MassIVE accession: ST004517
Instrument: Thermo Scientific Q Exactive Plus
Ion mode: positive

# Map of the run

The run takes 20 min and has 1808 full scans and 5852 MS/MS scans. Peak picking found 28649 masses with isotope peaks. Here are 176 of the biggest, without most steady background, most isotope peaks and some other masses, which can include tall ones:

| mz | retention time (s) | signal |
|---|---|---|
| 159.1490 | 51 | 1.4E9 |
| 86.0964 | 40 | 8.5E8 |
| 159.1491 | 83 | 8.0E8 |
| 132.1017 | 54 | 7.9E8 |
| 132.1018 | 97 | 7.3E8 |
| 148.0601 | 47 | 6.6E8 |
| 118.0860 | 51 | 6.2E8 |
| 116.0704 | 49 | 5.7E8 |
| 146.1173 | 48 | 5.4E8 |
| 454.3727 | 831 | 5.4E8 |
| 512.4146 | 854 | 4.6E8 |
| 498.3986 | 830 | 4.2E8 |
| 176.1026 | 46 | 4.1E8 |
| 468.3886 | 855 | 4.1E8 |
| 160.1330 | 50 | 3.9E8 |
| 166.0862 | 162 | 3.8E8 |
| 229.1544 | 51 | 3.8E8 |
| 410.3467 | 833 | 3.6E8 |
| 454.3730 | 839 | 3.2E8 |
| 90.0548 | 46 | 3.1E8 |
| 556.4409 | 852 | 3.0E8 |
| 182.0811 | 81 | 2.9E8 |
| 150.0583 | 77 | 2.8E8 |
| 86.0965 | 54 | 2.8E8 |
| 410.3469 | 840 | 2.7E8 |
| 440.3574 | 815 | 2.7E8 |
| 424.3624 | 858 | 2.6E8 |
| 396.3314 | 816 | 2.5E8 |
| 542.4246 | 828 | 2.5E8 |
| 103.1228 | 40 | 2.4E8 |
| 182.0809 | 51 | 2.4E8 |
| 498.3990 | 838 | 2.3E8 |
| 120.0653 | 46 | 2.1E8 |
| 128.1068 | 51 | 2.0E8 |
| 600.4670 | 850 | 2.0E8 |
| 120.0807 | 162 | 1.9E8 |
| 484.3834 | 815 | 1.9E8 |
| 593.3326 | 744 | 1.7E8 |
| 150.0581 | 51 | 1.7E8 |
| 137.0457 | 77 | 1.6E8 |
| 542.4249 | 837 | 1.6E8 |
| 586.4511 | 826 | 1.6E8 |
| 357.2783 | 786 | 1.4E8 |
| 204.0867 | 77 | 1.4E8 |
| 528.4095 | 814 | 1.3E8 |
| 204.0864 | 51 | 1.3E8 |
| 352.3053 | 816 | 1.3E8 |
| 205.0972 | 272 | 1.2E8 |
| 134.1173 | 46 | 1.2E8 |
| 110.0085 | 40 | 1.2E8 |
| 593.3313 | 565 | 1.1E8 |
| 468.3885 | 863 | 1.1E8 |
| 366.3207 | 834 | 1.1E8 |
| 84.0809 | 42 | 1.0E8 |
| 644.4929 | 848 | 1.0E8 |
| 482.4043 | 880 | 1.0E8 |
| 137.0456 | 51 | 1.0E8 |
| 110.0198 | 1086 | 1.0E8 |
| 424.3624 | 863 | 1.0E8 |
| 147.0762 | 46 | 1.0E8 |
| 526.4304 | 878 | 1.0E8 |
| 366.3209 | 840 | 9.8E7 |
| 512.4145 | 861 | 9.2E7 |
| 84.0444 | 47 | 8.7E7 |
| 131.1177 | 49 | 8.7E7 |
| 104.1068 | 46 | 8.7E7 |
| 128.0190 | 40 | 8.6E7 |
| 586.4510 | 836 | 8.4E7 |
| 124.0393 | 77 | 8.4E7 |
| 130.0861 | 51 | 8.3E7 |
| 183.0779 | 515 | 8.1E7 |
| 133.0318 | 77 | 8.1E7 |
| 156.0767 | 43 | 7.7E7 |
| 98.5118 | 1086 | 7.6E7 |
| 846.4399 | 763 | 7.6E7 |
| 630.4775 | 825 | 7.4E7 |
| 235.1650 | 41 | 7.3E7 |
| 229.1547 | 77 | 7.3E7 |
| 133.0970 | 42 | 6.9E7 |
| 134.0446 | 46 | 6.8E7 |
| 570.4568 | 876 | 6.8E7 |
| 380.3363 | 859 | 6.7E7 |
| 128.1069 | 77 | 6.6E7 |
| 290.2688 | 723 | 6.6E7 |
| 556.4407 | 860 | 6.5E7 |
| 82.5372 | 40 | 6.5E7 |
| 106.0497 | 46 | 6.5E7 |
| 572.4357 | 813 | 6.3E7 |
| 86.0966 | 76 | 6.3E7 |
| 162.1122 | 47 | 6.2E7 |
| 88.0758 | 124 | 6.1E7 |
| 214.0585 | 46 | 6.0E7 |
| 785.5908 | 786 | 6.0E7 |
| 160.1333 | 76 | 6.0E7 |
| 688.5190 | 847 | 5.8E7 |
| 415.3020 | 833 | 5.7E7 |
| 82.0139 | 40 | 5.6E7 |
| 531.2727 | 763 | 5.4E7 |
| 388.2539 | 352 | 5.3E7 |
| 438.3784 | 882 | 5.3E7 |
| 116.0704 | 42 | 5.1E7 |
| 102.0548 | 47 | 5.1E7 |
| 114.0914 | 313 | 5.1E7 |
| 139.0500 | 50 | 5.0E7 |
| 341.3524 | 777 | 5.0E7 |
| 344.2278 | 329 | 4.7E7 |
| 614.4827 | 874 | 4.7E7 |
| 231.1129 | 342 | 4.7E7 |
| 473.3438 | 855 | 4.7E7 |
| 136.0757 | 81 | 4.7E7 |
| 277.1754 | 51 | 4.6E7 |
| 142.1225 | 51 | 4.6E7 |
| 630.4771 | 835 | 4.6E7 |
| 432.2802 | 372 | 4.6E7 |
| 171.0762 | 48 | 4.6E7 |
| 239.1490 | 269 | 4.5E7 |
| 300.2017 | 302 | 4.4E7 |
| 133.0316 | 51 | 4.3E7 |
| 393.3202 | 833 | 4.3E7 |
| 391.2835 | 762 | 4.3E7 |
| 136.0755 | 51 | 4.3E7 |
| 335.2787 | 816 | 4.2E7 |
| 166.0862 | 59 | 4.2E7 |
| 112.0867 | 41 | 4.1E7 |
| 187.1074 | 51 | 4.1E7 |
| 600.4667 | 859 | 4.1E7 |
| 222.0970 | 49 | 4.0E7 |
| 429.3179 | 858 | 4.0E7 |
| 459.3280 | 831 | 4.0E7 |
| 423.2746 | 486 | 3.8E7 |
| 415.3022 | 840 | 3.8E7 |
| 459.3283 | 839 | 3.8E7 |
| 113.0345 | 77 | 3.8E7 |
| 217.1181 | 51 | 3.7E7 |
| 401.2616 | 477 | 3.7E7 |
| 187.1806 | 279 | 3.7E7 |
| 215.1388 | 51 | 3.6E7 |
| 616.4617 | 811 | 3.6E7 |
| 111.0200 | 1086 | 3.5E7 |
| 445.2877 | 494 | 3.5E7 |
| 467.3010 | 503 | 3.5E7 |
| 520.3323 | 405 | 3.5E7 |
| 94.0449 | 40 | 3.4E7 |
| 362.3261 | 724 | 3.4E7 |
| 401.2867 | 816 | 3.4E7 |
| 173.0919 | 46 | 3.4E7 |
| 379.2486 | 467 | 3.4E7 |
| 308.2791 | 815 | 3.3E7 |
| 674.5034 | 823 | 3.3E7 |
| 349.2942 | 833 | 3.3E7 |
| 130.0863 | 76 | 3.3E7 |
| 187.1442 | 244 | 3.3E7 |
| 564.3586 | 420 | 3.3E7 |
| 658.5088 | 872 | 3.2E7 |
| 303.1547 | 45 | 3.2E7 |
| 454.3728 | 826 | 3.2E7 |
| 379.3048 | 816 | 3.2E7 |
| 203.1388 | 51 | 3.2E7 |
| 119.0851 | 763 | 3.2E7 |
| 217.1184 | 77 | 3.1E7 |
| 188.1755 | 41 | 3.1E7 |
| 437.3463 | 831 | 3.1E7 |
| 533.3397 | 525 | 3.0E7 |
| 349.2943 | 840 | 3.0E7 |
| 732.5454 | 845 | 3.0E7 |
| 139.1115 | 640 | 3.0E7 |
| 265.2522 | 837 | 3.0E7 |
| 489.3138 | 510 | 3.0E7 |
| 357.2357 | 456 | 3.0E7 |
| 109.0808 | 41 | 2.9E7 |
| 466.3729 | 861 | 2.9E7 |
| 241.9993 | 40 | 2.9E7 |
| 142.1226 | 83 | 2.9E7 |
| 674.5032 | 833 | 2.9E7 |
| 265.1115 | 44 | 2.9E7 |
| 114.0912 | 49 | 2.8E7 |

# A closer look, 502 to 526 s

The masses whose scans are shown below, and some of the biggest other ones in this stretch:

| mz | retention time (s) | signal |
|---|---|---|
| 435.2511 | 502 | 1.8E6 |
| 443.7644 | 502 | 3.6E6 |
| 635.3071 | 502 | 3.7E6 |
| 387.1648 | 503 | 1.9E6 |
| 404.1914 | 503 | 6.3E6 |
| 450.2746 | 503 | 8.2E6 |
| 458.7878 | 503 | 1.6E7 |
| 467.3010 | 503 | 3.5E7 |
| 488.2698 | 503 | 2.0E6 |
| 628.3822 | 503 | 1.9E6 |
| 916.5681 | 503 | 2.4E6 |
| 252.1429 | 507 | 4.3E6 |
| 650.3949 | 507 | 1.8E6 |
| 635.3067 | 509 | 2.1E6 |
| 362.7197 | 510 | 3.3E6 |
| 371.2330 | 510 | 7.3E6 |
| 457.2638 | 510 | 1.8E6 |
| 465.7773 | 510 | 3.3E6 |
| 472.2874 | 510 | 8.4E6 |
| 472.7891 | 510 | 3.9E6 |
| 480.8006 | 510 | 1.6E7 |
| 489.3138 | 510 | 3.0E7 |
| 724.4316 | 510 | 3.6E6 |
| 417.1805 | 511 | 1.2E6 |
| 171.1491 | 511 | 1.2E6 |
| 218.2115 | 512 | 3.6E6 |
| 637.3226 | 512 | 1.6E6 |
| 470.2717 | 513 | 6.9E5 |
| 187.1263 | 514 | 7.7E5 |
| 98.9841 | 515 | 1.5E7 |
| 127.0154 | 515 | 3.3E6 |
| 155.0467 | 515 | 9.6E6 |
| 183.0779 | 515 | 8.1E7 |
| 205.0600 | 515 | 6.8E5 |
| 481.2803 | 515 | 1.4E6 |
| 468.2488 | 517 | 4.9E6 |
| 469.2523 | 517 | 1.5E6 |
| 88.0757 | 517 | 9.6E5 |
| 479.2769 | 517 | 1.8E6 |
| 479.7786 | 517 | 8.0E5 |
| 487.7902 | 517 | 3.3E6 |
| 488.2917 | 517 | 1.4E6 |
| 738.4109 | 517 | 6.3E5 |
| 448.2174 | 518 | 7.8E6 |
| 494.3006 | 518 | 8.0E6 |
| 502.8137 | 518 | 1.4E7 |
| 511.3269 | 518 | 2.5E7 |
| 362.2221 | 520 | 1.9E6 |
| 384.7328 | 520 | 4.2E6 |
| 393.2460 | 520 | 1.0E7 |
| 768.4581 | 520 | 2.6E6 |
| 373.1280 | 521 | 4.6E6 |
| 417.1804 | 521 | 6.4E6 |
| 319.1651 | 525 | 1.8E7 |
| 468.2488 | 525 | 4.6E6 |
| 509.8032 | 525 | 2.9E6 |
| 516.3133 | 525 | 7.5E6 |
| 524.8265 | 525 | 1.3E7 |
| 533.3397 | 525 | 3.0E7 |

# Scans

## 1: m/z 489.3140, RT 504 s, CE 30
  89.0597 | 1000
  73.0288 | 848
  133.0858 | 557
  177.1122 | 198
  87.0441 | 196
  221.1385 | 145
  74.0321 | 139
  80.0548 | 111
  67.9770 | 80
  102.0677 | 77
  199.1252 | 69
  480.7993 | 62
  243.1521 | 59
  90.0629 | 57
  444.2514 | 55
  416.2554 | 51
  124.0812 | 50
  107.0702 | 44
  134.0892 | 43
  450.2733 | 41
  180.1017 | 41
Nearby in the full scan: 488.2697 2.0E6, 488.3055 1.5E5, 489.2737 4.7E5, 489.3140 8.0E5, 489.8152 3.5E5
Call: By mass alone: 133.0858 C6H13O3+, 89.0597 C4H9O2+, 87.0441 C4H7O2+, 73.0288 C3H5O2+. Often a marker: 133.0858 (polyethylene glycol unit), 89.0597 (polyethylene glycol unit); isomers are possible. The spectrum may be mixed.

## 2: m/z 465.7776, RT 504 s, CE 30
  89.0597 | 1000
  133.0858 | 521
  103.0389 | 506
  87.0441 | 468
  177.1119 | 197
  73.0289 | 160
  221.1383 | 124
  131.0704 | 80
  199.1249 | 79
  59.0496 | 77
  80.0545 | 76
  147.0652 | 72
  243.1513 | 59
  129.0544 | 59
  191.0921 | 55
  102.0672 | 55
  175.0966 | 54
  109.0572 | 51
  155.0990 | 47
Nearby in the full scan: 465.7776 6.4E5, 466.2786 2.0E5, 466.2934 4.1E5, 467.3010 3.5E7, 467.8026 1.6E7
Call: By mass alone: 147.0652 C6H11O4+, 133.0858 C6H13O3+, 131.0704 C6H11O3+, 129.0544 C6H9O3+, 103.0389 C4H7O3+, 89.0597 C4H9O2+, 87.0441 C4H7O2+, 73.0289 C3H5O2+, 59.0496 C3H7O+. Often a marker: 133.0858 (polyethylene glycol unit), 89.0597 (polyethylene glycol unit); isomers are possible. The spectrum may be mixed.

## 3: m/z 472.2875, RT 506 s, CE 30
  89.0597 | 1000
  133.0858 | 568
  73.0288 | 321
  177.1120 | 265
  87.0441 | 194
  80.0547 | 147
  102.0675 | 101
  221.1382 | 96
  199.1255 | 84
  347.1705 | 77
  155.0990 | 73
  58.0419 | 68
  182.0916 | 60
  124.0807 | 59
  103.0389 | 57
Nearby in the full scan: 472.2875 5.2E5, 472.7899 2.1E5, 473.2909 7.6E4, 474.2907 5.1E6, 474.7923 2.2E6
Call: Likely multiply charged ion. This ion alone may not settle the call. Confidence 0.90.

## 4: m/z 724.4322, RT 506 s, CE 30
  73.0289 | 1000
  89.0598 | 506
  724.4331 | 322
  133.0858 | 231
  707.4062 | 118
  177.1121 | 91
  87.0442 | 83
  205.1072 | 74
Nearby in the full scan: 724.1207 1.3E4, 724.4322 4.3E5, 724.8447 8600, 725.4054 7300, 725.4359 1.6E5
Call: C31H66NO17+; most likely C31H62O17 as [M+NH4]+. No structure assigned. Confidence 0.82. Class: Carboxylic acids and derivatives.
Candidates for C31H62O17 [M+NH4]+, with the chance of each:
  15% O=C(O)CCOCCOCCOCCOCCOCCOCCOCCOCCOCCOCCOCCOCCOCCOCCO
  10% O=COCCOCCOCCOCCOCCOCCOCCOCCOCCOCCOCCOCCOCCOCCOCCO (in silico)
  8% COC(=O)COCCOCCOCCOCCOCCOCCOCCOCCOCCOCCOCCOCCOCCOCCO
  67% other
Peak assignments:
  724.4331: C31H66NO17+ precursor
  707.4062: C31H63O17+ loss of NH3
  205.1072: C9H17O5+
  177.1121: C8H17O4+
  133.0858: C6H13O3+
  89.0598: C4H9O2+
  87.0442: C4H7O2+
  73.0289: C3H5O2+

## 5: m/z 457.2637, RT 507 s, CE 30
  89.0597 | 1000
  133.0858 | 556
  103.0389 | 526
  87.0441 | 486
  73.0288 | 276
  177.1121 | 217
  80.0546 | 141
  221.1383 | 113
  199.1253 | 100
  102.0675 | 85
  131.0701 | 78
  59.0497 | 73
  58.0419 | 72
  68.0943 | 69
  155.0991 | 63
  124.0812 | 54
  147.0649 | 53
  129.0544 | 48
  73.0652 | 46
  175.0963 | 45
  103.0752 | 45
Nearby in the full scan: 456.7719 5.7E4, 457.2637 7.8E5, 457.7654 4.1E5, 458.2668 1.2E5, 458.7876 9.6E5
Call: Ion formula probably C21H37N4O7+. A better scan would help confirm this. Confidence 0.77.
Peak assignments:
  221.1383: C10H21O5+
  177.1121: C8H17O4+
  175.0963: C8H15O4+
  147.0649: C6H11O4+
  133.0858: C6H13O3+
  131.0701: C6H11O3+
  129.0544: C6H9O3+
  103.0752: C5H11O2+
  103.0389: C4H7O3+
  89.0597: C4H9O2+
  87.0441: C4H7O2+
  73.0652: C4H9O+
  73.0288: C3H5O2+
  59.0497: C3H7O+

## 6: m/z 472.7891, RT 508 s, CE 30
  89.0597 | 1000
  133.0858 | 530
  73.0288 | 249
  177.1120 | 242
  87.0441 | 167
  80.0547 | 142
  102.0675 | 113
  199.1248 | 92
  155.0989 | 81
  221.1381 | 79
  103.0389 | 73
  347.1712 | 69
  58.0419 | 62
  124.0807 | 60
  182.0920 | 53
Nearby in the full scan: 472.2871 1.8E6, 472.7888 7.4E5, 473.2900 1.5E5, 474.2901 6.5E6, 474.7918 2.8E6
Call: By mass alone: 133.0858 C6H13O3+, 103.0389 C4H7O3+, 89.0597 C4H9O2+, 87.0441 C4H7O2+, 73.0288 C3H5O2+. Often a marker: 133.0858 (polyethylene glycol unit), 89.0597 (polyethylene glycol unit); isomers are possible. The spectrum may be mixed.

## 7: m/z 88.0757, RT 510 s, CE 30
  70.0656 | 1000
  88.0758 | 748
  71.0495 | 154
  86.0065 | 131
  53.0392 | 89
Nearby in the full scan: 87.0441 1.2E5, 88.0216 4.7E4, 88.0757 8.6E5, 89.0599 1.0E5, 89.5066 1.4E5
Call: Ion formula C4H10NO+; adduct and structure open. May be an in-source fragment. Confidence 1.00.
Peak assignments:
  88.0758: C4H10NO+ precursor
  71.0495: C4H7O+ loss of NH3
  70.0656: C4H8N+ loss of H2O
  53.0392: C4H5+ loss of H2O + NH3

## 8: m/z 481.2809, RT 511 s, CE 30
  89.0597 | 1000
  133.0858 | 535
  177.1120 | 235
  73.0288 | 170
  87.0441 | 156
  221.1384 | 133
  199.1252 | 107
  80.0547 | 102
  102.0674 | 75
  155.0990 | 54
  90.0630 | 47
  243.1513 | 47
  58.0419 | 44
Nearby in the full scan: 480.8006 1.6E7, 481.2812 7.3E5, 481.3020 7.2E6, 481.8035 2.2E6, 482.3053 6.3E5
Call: By mass alone: 133.0858 C6H13O3+, 89.0597 C4H9O2+, 87.0441 C4H7O2+, 73.0288 C3H5O2+. Often a marker: 133.0858 (polyethylene glycol unit), 89.0597 (polyethylene glycol unit); isomers are possible. The spectrum may be mixed.

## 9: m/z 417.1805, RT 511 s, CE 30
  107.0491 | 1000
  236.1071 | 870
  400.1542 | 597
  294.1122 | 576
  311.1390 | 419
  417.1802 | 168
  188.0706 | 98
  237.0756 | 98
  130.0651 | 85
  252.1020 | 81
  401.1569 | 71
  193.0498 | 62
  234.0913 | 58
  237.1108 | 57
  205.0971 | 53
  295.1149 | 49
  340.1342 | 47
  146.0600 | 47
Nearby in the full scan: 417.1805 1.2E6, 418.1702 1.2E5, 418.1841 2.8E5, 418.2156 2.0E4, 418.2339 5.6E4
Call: C25H25N2O4+; most likely C25H24N2O4 as [M+H]+. No structure assigned. Confidence 0.82.
Peak assignments:
  417.1802: C25H25N2O4+ precursor
  400.1542: C25H22NO4+ loss of NH3
  340.1342: C23H18NO2+ loss of C2H7NO2
  311.1390: C18H19N2O3+
  294.1122: C18H16NO3+
  252.1020: C16H14NO2+
  236.1071: C16H14NO+
  234.0913: C16H12NO+
  205.0971: C11H13N2O2+
  193.0498: C10H9O4+
  188.0706: C11H10NO2+
  146.0600: C9H8NO+
  130.0651: C9H8N+
  107.0491: C7H7O+

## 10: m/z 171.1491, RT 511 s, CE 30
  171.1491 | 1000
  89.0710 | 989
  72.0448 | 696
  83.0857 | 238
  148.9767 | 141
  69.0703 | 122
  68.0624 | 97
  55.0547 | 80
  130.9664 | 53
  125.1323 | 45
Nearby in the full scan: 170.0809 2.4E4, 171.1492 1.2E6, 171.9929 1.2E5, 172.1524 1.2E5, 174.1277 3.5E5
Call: C9H19N2O+; most likely C9H18N2O as [M+H]+. No structure assigned. Confidence 0.88.
Candidates for C9H18N2O [M+H]+, with the chance of each:
  27% 3-Cyclohexyl-1,1-dimethylurea, CN(C)C(=O)NC1CCCCC1
  73% other
Peak assignments:
  171.1491: C9H19N2O+ precursor
  89.0710: C3H9N2O+ loss of C6H10
  83.0857: C6H11+ loss of C3H8N2O
  72.0448: C3H6NO+ loss of C6H13N
  69.0703: C5H9+
  55.0547: C4H7+

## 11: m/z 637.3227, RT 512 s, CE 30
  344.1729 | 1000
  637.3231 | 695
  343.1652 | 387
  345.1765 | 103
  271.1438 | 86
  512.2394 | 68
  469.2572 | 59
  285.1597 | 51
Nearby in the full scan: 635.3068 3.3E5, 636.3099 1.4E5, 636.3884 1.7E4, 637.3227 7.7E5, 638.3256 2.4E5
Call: Ion formula probably C34H45N4O8+. This ion alone may not settle the call. Confidence 0.70.
Peak assignments:
  637.3231: C34H45N4O8+ precursor
  512.2394: C27H34N3O7+
  344.1729: C19H24N2O4+•
  343.1652: C19H23N2O4+
  285.1597: C17H21N2O2+
  271.1438: C16H19N2O2+

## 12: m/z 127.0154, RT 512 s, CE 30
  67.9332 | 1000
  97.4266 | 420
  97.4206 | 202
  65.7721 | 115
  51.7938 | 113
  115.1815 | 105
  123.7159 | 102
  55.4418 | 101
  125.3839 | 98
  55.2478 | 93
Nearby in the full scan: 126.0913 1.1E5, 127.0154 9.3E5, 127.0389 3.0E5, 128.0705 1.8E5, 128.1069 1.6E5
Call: Ion formula probably C2H8O4P+. A better scan would help confirm this. Much of the strong signal is not assigned to this ion.

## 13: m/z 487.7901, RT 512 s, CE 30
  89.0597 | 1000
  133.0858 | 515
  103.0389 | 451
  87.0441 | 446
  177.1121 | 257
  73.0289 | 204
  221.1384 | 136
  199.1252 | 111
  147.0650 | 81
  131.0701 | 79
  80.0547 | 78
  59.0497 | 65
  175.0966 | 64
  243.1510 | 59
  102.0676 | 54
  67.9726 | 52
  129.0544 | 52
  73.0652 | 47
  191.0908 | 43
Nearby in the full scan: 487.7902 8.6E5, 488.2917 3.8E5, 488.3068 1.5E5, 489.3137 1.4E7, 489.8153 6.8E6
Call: By mass alone: 133.0858 C6H13O3+, 131.0701 C6H11O3+, 129.0544 C6H9O3+, 103.0389 C4H7O3+, 89.0597 C4H9O2+, 87.0441 C4H7O2+, 73.0289 C3H5O2+, 59.0497 C3H7O+. Often a marker: 133.0858 (polyethylene glycol unit), 89.0597 (polyethylene glycol unit); isomers are possible.

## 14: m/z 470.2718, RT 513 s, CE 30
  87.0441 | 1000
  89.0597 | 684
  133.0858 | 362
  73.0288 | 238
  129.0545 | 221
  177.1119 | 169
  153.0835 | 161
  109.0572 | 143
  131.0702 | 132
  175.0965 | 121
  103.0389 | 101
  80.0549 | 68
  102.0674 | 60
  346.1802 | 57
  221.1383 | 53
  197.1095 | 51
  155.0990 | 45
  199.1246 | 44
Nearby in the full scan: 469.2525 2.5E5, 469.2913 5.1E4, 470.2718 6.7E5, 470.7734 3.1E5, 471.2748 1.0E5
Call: By mass alone: 133.0858 C6H13O3+, 131.0702 C6H11O3+, 129.0545 C6H9O3+, 103.0389 C4H7O3+, 89.0597 C4H9O2+, 87.0441 C4H7O2+, 73.0288 C3H5O2+. Often a marker: 133.0858 (polyethylene glycol unit), 89.0597 (polyethylene glycol unit); isomers are possible.

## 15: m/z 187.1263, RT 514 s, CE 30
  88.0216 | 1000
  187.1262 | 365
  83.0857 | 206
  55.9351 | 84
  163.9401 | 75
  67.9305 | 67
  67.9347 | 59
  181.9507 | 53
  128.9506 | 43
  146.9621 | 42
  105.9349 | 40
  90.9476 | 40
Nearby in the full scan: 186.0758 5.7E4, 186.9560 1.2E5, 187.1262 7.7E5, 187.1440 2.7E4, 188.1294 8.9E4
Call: Tentatively 3-cyclohexyl-1,1-dimethylthiourea, CN(C)C(=S)NC1CCCCC1 or a related isomer (C9H18N2S, [M+H]+). Confidence 0.52.
Candidates for C9H18N2S [M+H]+, with the chance of each:
  47% 3-cyclohexyl-1,1-dimethylthiourea, CN(C)C(=S)NC1CCCCC1
  53% other
Peak assignments:
  187.1262: C9H19N2S+ precursor
  88.0216: C3H6NS+ loss of C6H13N
  83.0857: C6H11+

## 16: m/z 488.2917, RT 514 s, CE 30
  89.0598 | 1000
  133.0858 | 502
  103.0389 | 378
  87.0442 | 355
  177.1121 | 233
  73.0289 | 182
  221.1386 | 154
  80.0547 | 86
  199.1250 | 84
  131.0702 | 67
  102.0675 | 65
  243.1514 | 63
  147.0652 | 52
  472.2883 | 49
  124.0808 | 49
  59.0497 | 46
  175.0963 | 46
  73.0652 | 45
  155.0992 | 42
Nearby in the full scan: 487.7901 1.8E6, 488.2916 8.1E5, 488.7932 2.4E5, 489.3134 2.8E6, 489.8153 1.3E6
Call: By mass alone: 147.0652 C6H11O4+, 133.0858 C6H13O3+, 131.0702 C6H11O3+, 103.0389 C4H7O3+, 89.0598 C4H9O2+, 87.0442 C4H7O2+, 73.0289 C3H5O2+. Often a marker: 133.0858 (polyethylene glycol unit), 89.0598 (polyethylene glycol unit); isomers are possible. The spectrum may be mixed.

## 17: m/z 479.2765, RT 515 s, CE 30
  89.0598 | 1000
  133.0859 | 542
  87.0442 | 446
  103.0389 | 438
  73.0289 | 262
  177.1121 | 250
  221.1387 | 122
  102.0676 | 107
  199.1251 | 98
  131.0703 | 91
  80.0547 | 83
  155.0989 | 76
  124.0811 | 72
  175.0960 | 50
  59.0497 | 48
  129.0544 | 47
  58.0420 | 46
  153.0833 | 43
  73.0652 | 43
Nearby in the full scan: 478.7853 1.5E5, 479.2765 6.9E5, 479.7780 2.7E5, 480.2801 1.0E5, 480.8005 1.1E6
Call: Candidate ion formulas, none certain: C23H44O8P+, score 0.79; C24H44ClO7+, score 0.17. Top candidate: [M+H]+ of C23H43O8P. Under C23H44O8P+: fragments: 221.1387 C10H21O5+, 177.1121 C8H17O4+, 175.0960 C8H15O4+, 133.0859 C6H13O3+, 131.0703 C6H11O3+, 129.0544 C6H9O3+, 103.0389 C4H7O3+, 89.0598 C4H9O2+, 87.0442 C4H7O2+, 73.0652 C4H9O+, 73.0289 C3H5O2+, 59.0497 C3H7O+.

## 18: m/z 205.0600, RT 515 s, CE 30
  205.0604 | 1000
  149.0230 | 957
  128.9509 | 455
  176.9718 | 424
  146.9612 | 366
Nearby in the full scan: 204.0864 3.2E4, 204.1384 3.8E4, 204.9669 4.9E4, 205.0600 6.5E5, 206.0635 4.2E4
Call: Ion formula C6H15NaO4P+; adduct and structure open. This ion alone may not settle the call.

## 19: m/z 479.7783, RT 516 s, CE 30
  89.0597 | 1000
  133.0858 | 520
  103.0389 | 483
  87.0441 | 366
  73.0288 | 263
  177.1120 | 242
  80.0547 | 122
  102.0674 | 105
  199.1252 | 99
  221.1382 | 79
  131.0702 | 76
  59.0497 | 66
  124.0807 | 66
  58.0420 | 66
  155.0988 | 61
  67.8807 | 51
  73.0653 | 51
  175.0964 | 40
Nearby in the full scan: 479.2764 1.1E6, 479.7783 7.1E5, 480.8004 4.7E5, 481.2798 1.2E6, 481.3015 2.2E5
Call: By mass alone: 133.0858 C6H13O3+, 131.0702 C6H11O3+, 103.0389 C4H7O3+, 89.0597 C4H9O2+, 87.0441 C4H7O2+, 73.0653 C4H9O+, 73.0288 C3H5O2+, 59.0497 C3H7O+. Often a marker: 133.0858 (polyethylene glycol unit), 89.0597 (polyethylene glycol unit); isomers are possible. The spectrum may be mixed.

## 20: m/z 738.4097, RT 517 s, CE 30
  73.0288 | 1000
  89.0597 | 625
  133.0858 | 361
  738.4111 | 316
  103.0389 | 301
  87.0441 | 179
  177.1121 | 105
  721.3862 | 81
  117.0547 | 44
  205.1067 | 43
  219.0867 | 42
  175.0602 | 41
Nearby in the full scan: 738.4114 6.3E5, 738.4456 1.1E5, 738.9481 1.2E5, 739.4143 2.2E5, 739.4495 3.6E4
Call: C31H64NO18+; most likely C31H60O18 as [M+NH4]+. No structure assigned. Confidence 0.81. Class: Carboxylic acids and derivatives.
Candidates for C31H60O18 [M+NH4]+, with the chance of each:
  21% COC(=O)COCCOCCOCCOCCOCCOCCOCCOCCOCCOCCOCCOCCOCCOCC(=O)O
  6% O=COCCOCCOCCOCCOCCOCCOCCOCCOCCOCCOCCOCCOCCOCCOCC(=O)O (in silico)
  73% other
Peak assignments:
  738.4111: C31H64NO18+ precursor
  721.3862: C31H61O18+ loss of NH3
  219.0867: C9H15O6+
  205.1067: C9H17O5+
  177.1121: C8H17O4+
  175.0602: C7H11O5+
  133.0858: C6H13O3+
  117.0547: C5H9O3+
  103.0389: C4H7O3+
  89.0597: C4H9O2+
  87.0441: C4H7O2+
  73.0288: C3H5O2+

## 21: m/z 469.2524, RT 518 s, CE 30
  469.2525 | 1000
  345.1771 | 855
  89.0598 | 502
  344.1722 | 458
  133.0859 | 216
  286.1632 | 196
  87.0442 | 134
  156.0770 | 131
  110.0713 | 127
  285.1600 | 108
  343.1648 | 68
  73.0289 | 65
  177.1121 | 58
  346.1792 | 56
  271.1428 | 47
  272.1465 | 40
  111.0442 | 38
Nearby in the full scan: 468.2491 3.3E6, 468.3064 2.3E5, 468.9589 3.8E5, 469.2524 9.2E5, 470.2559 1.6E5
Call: By mass alone: 156.0770 C6H10N3O2+, 133.0859 C6H13O3+, 110.0713 C5H8N3+, 89.0598 C4H9O2+, 87.0442 C4H7O2+, 73.0289 C3H5O2+. Often a marker: 133.0859 (polyethylene glycol unit), 89.0598 (polyethylene glycol unit); isomers are possible.

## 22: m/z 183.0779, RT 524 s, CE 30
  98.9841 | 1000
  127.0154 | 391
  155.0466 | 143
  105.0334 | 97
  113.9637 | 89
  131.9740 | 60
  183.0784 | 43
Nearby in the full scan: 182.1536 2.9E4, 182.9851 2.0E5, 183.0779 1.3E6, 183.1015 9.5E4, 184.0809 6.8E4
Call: [M+H]+ of C6H15O4P: Triethyl phosphate, CCOP(=O)(OCC)OCC. Confidence 0.97. Class: Organic phosphoric acids and derivatives.
Candidates for C6H15O4P [M+H]+, with the chance of each:
  97% Triethyl phosphate, CCOP(=O)(OCC)OCC
  3% other
Peak assignments:
  183.0784: C6H16O4P+ precursor
  155.0466: C4H12O4P+ loss of C2H4
  127.0154: C2H8O4P+ loss of C4H8
  98.9841: H4O4P+ loss of C6H12

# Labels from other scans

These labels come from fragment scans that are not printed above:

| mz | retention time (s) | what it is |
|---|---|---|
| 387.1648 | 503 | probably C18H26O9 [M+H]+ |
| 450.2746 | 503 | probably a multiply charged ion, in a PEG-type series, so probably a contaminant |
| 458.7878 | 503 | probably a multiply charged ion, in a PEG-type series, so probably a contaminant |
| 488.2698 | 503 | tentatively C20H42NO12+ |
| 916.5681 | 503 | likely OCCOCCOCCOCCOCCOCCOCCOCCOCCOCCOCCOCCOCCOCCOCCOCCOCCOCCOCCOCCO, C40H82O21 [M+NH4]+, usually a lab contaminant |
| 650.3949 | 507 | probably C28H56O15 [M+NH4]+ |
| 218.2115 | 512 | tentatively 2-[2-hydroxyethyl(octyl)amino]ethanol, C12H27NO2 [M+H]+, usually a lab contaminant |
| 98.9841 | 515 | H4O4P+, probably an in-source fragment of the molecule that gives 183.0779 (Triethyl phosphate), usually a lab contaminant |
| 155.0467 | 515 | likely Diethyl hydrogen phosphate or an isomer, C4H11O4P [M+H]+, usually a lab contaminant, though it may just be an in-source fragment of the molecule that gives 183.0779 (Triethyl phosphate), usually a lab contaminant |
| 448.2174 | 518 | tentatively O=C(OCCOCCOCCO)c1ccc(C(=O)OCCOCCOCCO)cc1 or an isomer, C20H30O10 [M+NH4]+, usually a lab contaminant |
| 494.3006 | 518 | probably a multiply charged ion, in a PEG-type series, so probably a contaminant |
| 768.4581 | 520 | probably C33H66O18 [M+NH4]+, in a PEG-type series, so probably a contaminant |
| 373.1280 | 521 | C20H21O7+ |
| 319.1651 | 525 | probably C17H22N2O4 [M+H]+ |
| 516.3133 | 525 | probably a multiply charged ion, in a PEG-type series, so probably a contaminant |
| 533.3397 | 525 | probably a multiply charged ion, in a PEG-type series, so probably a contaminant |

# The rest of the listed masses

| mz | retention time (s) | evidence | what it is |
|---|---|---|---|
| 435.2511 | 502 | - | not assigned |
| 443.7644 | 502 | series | probably a PEG-type polymer or detergent, in a series 44.026 Da apart in neutral mass |
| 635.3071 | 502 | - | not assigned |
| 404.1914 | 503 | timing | probably [M+NH4]+ of the molecule that gives 387.1648 (C18H26O9) |
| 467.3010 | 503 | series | probably a PEG-type polymer or detergent, in a series 44.026 Da apart in neutral mass |
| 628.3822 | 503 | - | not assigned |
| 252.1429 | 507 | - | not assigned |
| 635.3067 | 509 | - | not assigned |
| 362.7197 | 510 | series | probably a PEG-type polymer or detergent, in a series 44.026 Da apart in neutral mass |
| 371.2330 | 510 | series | probably a PEG-type polymer or detergent, in a series 44.026 Da apart in neutral mass |
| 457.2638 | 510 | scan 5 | tentatively C21H37N4O7+ |
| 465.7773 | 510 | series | probably a PEG-type polymer or detergent, in a series 44.026 Da apart in neutral mass |
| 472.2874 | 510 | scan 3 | probably a multiply charged ion, in a PEG-type series, so probably a contaminant |
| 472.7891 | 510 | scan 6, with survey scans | probably an isotope peak of 472.2874 |
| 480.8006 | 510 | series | probably a PEG-type polymer or detergent, in a series 44.026 Da apart in neutral mass |
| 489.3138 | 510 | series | probably a PEG-type polymer or detergent, in a series 44.026 Da apart in neutral mass |
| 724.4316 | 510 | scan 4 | probably C31H62O17 [M+NH4]+, in a PEG-type series, so probably a contaminant |
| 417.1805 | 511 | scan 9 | probably C25H24N2O4 [M+H]+ |
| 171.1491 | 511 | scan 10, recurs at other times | probably C9H18N2O [M+H]+ (perhaps background, or a peak's tail) |
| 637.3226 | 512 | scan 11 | tentatively C34H45N4O8+ |
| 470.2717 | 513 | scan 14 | not assigned |
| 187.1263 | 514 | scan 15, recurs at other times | tentatively 3-cyclohexyl-1,1-dimethylthiourea or an isomer, C9H18N2S [M+H]+ (perhaps background, or a peak's tail) |
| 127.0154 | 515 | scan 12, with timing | C2H8O4P+, probably an in-source fragment of the molecule that gives 183.0779 (Triethyl phosphate), usually a lab contaminant |
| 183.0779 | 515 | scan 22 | Triethyl phosphate, C6H15O4P [M+H]+, usually a lab contaminant |
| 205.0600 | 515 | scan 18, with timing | probably [M+Na]+ of the molecule that gives 183.0779 (Triethyl phosphate), usually a lab contaminant |
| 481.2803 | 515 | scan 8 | not assigned |
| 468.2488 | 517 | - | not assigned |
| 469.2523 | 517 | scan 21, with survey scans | probably an isotope peak of 468.2488 |
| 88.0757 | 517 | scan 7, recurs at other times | C4H10NO+ (perhaps background, or a peak's tail) |
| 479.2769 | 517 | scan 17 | not assigned |
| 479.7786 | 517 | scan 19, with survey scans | probably an isotope peak of 479.2769 |
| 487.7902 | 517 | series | probably a PEG-type polymer or detergent, in a series 44.026 Da apart in neutral mass |
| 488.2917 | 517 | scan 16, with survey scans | probably an isotope peak of 487.7902 |
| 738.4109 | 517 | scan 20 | probably C31H60O18 [M+NH4]+ |
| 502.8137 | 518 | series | probably a PEG-type polymer or detergent, in a series 44.026 Da apart in neutral mass |
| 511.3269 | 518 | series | probably a PEG-type polymer or detergent, in a series 44.026 Da apart in neutral mass |
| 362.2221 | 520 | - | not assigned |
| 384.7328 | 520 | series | probably a PEG-type polymer or detergent, in a series 44.026 Da apart in neutral mass |
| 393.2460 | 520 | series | probably a PEG-type polymer or detergent, in a series 44.026 Da apart in neutral mass |
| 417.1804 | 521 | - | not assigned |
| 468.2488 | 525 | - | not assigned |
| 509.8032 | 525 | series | probably a PEG-type polymer or detergent, in a series 44.026 Da apart in neutral mass |
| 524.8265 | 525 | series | probably a PEG-type polymer or detergent, in a series 44.026 Da apart in neutral mass |

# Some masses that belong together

- At 503 s, 2 masses probably come from one molecule, C18H26O9: 387.1648 [M+H]+ and 404.1914 [M+NH4]+.
- At 515 s, 4 masses probably come from one molecule, Triethyl phosphate (C6H15O4P), usually a lab contaminant: 183.0779 [M+H]+, 205.0600 [M+Na]+, 98.9841 fragment and 127.0154 fragment.